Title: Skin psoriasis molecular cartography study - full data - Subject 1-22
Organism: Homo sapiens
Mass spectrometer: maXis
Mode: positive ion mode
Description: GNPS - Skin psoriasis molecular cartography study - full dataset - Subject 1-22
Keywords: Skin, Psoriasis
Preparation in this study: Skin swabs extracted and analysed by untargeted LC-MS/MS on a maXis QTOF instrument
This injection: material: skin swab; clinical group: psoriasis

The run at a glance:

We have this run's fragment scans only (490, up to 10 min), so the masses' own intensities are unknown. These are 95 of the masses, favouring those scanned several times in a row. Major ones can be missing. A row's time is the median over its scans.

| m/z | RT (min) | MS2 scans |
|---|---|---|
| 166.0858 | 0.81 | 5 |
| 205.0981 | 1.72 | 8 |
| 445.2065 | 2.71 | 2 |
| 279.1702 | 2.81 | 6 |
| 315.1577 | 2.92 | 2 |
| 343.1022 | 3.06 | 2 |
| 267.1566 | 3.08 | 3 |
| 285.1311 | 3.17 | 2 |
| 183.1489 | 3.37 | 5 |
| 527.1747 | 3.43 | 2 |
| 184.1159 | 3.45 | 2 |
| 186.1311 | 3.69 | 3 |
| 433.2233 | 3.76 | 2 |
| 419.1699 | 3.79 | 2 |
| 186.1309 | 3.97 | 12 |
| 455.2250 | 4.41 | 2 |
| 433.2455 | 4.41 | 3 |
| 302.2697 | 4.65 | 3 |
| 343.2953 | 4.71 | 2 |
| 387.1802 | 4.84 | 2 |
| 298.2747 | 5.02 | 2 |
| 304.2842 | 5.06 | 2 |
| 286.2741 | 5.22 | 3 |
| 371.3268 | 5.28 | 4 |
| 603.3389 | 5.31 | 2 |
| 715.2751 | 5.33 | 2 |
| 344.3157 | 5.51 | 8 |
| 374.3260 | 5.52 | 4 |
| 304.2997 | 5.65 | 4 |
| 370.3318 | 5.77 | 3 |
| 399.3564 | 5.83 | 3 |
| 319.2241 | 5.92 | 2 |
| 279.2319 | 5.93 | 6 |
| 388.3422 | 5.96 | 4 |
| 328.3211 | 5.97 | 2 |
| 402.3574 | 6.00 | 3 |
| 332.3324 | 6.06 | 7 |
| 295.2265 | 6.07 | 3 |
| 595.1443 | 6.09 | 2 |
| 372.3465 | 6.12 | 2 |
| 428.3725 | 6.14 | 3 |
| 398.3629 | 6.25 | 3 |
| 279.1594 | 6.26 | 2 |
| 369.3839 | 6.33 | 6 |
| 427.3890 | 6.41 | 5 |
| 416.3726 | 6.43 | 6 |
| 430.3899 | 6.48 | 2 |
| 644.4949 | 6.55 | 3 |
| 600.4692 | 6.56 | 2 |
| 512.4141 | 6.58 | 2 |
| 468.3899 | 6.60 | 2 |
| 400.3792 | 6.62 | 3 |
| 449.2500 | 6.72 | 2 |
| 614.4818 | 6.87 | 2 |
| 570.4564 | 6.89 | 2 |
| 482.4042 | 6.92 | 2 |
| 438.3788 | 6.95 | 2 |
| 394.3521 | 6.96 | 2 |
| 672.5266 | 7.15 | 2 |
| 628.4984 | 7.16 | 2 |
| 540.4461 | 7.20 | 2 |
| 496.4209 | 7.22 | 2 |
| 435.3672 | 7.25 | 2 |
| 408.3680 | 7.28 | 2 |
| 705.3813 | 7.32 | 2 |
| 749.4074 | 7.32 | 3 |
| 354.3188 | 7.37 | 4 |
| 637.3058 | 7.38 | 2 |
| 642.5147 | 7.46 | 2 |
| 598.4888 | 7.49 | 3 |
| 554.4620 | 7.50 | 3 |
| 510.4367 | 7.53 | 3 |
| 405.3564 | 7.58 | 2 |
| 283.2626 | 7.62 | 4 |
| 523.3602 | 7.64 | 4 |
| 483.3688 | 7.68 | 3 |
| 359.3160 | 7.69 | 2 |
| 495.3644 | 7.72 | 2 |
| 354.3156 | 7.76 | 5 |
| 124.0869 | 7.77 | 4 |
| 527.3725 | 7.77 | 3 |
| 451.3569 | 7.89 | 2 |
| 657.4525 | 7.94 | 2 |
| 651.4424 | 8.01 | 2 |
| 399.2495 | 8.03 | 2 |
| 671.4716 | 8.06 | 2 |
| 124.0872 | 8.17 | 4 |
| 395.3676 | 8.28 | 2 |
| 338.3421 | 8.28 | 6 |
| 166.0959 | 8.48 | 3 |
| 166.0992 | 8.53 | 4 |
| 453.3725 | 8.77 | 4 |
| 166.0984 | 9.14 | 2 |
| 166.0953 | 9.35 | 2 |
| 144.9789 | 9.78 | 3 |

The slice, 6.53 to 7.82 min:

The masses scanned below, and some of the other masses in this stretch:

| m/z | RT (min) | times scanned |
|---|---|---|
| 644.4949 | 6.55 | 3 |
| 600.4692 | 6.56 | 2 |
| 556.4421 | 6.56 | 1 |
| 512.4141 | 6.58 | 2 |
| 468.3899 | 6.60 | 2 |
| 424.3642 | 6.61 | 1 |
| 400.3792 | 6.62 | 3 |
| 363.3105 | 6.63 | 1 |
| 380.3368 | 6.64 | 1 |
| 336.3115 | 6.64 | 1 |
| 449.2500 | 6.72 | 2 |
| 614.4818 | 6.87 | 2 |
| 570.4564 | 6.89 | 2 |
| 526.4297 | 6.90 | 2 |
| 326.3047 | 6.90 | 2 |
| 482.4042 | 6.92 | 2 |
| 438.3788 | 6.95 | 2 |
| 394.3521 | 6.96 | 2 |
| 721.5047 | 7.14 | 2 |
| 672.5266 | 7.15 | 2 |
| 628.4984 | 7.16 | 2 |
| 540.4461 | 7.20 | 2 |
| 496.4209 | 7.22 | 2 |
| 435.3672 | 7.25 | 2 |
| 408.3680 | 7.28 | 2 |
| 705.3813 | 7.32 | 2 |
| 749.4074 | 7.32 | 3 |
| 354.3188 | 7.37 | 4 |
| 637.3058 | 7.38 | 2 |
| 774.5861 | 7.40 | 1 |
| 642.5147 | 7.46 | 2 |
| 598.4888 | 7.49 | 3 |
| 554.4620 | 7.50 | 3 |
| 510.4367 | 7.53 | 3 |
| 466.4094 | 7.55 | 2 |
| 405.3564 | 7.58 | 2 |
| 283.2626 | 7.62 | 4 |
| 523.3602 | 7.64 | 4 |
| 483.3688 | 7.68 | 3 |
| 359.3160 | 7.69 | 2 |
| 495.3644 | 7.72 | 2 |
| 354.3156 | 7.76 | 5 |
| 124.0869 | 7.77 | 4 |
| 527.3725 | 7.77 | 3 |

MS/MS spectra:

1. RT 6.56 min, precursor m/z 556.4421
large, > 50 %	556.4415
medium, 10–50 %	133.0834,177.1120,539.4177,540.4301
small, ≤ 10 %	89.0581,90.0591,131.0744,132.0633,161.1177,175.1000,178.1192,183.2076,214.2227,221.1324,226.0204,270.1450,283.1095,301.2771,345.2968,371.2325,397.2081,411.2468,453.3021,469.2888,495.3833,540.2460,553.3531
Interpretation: Ion formula probably C28H62NO9+.

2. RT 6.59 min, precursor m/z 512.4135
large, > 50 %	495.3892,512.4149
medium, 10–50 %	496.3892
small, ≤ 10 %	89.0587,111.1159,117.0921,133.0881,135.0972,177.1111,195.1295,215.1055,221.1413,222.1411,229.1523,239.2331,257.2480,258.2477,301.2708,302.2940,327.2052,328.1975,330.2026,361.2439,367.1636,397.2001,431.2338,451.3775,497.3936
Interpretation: Tentatively Dodecylheptaglycol, CCCCCCCCCCCCOCCOCCOCCOCCOCCOCCOCCO or a related isomer (C26H54O8, [M+NH4]+). Class: Organooxygen compounds.
Annotated peaks:
- 111.1159: C8H15+
- 117.0921: C6H13O2+
- 177.1111: C8H17O4+
- 257.2480: C16H33O2+
- 495.3892: C26H55O8+
- 512.4149: precursor

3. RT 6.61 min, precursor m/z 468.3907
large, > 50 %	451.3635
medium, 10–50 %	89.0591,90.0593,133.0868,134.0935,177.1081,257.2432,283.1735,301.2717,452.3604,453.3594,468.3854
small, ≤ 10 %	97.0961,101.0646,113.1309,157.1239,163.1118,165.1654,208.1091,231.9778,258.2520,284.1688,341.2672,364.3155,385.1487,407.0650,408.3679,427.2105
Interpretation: Ion formula probably C24H54NO7+. A better scan would help confirm this.
Annotated peaks:
- 163.1118: C11H15O+
- 283.1735: C12H27O7+
- 451.3635: C24H51O7+
- 452.3604: C23H50NO7+
- 468.3854: precursor

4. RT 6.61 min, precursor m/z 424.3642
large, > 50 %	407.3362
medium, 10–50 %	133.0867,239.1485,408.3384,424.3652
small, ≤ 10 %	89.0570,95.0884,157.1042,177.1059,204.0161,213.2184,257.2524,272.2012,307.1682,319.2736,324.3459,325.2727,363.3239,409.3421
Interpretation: [M+NH4]+ of C22H46O6; probably Laureth-5, CCCCCCCCCCCCOCCOCCOCCOCCOCCO or a near isomer. A better scan would help confirm this.
Annotated peaks:
- 239.1485: C10H23O6+
- 325.2727: C20H37O3+
- 407.3362: C22H47O6+
- 424.3652: precursor

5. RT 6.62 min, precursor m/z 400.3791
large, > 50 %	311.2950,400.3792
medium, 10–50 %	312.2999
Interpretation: Tentatively 2-hydroxyethyl-dimethyl-(2-octadecanoyloxyethyl)azanium, CCCCCCCCCCCCCCCCCC(=O)OCC[N+](C)(C)CCO or a related isomer (C24H50NO3, [M]+).
Annotated peaks:
- 311.2950: C20H39O2+
- 400.3792: precursor

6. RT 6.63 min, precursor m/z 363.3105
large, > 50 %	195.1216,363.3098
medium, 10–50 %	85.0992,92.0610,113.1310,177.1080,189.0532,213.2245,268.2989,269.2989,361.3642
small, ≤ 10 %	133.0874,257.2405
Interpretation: [M+H]+ of C20H42O5; probably 3,6,9,12-Tetraoxatetracosan-1-ol, CCCCCCCCCCCCOCCOCCOCCOCCO or a near isomer.

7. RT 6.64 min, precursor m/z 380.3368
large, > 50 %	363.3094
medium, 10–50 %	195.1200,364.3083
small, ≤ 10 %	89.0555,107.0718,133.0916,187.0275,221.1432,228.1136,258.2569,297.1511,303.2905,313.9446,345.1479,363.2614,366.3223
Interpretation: Elutes with scan 6, and the two masses fit one molecule, C20H42O5, as [M+H]+ there and [M+NH4]+ here. [M+NH4]+ of C20H42O5; probably 3,6,9,12-Tetraoxatetracosan-1-ol, CCCCCCCCCCCCOCCOCCOCCOCCO or a near isomer.
Annotated peaks:
- 303.2905: C18H39O3+
- 363.3094: C20H43O5+

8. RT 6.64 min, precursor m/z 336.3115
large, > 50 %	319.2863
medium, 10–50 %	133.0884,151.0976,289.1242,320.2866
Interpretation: Ion formula probably C19H38N5+.
Annotated peaks:
- 151.0976: C7H11N4+
- 319.2863: C19H35N4+
Candidates for C19H37N5 [M+H]+, with the chance of each:
- CCCCCCCCCCCCNc1cc(C)nc(NCCN)n1 (18%)
- none of these (82%)

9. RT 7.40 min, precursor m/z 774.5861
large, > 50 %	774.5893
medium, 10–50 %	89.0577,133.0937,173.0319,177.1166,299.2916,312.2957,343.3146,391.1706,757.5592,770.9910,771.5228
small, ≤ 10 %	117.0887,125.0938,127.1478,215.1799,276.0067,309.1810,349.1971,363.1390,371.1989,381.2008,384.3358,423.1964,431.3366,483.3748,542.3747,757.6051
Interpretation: Ion formula probably C39H84NO13+. A better scan would help confirm this.

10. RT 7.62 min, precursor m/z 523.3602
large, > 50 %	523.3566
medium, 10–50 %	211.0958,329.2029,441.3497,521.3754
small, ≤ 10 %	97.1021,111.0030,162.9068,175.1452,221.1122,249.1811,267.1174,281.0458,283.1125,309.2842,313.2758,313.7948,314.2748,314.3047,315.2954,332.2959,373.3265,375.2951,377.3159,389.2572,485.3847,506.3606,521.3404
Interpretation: The ion is C28H52NaO7+. A better scan would help confirm this.

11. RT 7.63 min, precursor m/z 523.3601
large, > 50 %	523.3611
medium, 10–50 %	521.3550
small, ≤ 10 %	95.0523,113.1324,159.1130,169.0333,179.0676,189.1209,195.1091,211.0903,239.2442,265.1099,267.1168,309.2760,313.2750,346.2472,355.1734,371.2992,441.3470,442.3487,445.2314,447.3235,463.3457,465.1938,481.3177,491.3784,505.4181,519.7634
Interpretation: The ion is C28H52NaO7+. This ion alone may not settle the call.

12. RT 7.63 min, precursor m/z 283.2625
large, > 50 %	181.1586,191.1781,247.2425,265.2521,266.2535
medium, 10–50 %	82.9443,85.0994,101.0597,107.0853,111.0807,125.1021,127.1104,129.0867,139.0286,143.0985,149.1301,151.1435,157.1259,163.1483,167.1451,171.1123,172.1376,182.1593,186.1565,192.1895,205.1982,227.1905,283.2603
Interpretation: The ion is C18H35O2+. Much of the strong signal is not assigned to this ion.

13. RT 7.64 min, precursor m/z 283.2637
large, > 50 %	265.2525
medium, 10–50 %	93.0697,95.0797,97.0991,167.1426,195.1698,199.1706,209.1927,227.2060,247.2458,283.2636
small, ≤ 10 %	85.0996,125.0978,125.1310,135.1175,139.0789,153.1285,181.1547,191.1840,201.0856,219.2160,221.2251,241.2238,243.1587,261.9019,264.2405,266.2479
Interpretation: Ion C18H35O2+, likely [M+H]+ of C18H34O2; structure open.
Annotated peaks:
- 93.0697: C7H9+
- 135.1175: C10H15+
- 167.1426: C11H19O+
- 199.1706: C12H23O2+
- 221.2251: C16H29+
- 265.2525: C18H33O+
- 283.2636: precursor

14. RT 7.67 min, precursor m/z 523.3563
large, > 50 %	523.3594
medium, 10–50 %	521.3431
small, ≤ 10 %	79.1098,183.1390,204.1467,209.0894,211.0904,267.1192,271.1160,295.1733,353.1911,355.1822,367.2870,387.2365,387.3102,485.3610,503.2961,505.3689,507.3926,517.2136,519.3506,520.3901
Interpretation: Ion formula probably C28H52NaO7+. A better scan would help confirm this.

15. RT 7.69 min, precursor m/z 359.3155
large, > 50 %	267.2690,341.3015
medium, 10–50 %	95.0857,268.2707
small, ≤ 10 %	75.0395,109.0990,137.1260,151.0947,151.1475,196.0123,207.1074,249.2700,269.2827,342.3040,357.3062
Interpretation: The ion is C21H43O4+. A better scan would help confirm this.

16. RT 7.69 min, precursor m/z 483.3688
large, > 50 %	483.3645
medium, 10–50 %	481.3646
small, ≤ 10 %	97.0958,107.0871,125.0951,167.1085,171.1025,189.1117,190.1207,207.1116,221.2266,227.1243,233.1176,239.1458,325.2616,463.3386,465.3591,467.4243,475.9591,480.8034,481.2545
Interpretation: Ion formula probably C28H51O6+. May be an in-source fragment.

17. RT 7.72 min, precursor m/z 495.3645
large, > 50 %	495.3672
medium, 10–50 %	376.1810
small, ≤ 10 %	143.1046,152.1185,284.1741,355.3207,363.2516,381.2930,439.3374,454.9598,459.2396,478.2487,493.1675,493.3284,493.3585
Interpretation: The ion is C27H52NaO6+. This ion alone may not settle the call.

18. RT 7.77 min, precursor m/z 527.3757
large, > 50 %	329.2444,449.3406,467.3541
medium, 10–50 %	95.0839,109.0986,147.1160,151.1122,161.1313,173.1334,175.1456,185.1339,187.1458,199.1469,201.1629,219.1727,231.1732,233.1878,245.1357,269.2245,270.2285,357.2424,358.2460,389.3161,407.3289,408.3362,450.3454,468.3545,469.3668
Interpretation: The ion is C33H51O5+. A better scan would help confirm this.
Annotated peaks:
- 147.1160: C11H15+
- 151.1122: C10H15O+
- 161.1313: C12H17+
- 173.1334: C13H17+
- 199.1469: C15H19+
- 201.1629: C15H21+
- 219.1727: C15H23O+
- 231.1732: C16H23O+
- 269.2245: C20H29+
- 357.2424: C23H33O3+
- 407.3289: C29H43O+
- 408.3362: C29H44O+•
- 449.3406: C31H45O2+
- 467.3541: C31H47O3+
- 469.3668: C31H49O3+
Candidates for C33H50O5 [M+H]+, with the chance of each:
- COC(=O)C12CCC3(C)C(=CCC4C5(C)CCC(=O)C(C)(C)C5CCC43C)C1CC(C)(C)C(OC(C)=O)C2 (16%)
- none of these (84%)

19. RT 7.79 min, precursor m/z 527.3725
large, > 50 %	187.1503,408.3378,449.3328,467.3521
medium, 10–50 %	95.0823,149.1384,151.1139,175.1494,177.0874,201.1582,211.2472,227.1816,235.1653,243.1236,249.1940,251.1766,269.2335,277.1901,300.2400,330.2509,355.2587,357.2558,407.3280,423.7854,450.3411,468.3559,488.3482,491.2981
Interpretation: Ion formula probably C33H51O5+. A better scan would help confirm this. Much of the strong signal is not assigned to this ion.

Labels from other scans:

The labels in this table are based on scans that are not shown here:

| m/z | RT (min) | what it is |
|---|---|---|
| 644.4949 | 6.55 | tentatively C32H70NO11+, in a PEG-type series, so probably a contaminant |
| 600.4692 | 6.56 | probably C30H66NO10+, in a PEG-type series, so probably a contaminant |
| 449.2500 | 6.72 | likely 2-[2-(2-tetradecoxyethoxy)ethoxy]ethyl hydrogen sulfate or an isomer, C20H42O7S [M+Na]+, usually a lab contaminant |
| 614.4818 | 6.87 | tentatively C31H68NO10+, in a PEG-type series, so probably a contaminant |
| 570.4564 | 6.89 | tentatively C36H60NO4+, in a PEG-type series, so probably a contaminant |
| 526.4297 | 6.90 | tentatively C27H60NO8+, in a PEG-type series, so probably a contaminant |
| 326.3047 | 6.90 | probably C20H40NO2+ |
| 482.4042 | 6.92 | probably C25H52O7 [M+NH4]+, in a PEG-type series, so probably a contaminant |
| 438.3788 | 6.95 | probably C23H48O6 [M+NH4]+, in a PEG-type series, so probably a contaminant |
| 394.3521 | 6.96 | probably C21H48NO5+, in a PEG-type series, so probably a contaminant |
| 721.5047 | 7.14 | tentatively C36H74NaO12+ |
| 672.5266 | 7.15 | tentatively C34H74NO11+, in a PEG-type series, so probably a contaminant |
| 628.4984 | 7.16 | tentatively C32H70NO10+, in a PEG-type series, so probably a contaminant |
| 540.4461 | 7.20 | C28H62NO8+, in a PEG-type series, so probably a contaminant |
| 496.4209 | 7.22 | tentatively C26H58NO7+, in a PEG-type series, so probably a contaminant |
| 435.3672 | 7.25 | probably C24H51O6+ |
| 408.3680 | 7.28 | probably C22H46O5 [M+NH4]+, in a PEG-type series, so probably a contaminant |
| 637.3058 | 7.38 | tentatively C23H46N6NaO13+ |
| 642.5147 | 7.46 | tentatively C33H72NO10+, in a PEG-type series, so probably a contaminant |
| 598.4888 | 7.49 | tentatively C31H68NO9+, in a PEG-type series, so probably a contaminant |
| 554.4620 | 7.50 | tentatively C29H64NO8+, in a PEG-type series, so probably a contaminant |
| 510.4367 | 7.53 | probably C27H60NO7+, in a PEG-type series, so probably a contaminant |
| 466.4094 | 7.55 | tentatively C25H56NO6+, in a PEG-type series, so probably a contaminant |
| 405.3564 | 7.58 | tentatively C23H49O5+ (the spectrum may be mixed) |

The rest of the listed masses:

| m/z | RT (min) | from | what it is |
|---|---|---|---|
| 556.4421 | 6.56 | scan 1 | tentatively C28H62NO9+, in a PEG-type series, so probably a contaminant |
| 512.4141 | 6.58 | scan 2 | tentatively Dodecylheptaglycol or an isomer, C26H54O8 [M+NH4]+, usually a lab contaminant |
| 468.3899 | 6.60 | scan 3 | tentatively C24H54NO7+, in a PEG-type series, so probably a contaminant |
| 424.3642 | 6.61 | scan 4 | likely Laureth-5 or an isomer, C22H46O6 [M+NH4]+, usually a lab contaminant |
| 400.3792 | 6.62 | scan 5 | tentatively 2-hydroxyethyl-dimethyl-(2-octadecanoyloxyethyl)azanium or an isomer, C24H50NO3 [M]+, usually a lab contaminant |
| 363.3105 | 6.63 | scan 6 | likely 3,6,9,12-Tetraoxatetracosan-1-ol or an isomer, C20H42O5 [M+H]+, usually a lab contaminant |
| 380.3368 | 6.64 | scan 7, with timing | probably [M+NH4]+ of the molecule that gives 363.3105 (likely 3,6,9,12-Tetraoxatetracosan-1-ol or an isomer), usually a lab contaminant |
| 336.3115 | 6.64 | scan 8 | tentatively C19H38N5+ |
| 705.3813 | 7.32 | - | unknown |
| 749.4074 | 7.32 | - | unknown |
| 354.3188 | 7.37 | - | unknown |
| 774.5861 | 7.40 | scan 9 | tentatively C39H84NO13+, in a PEG-type series, so probably a contaminant |
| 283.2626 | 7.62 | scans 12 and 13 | probably C18H34O2 [M+H]+ |
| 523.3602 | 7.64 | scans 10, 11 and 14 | probably C28H52NaO7+ |
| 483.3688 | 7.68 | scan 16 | tentatively C28H51O6+ |
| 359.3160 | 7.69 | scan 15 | probably C21H43O4+ |
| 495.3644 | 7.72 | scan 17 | probably C27H52NaO6+ |
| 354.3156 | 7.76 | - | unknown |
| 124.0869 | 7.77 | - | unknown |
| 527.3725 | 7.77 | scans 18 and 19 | probably C33H51O5+ |

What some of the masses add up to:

- At 6.63 min, 2 masses probably come from one molecule, likely 3,6,9,12-Tetraoxatetracosan-1-ol or an isomer (C20H42O5), usually a lab contaminant: 363.3105 [M+H]+ and 380.3368 [M+NH4]+.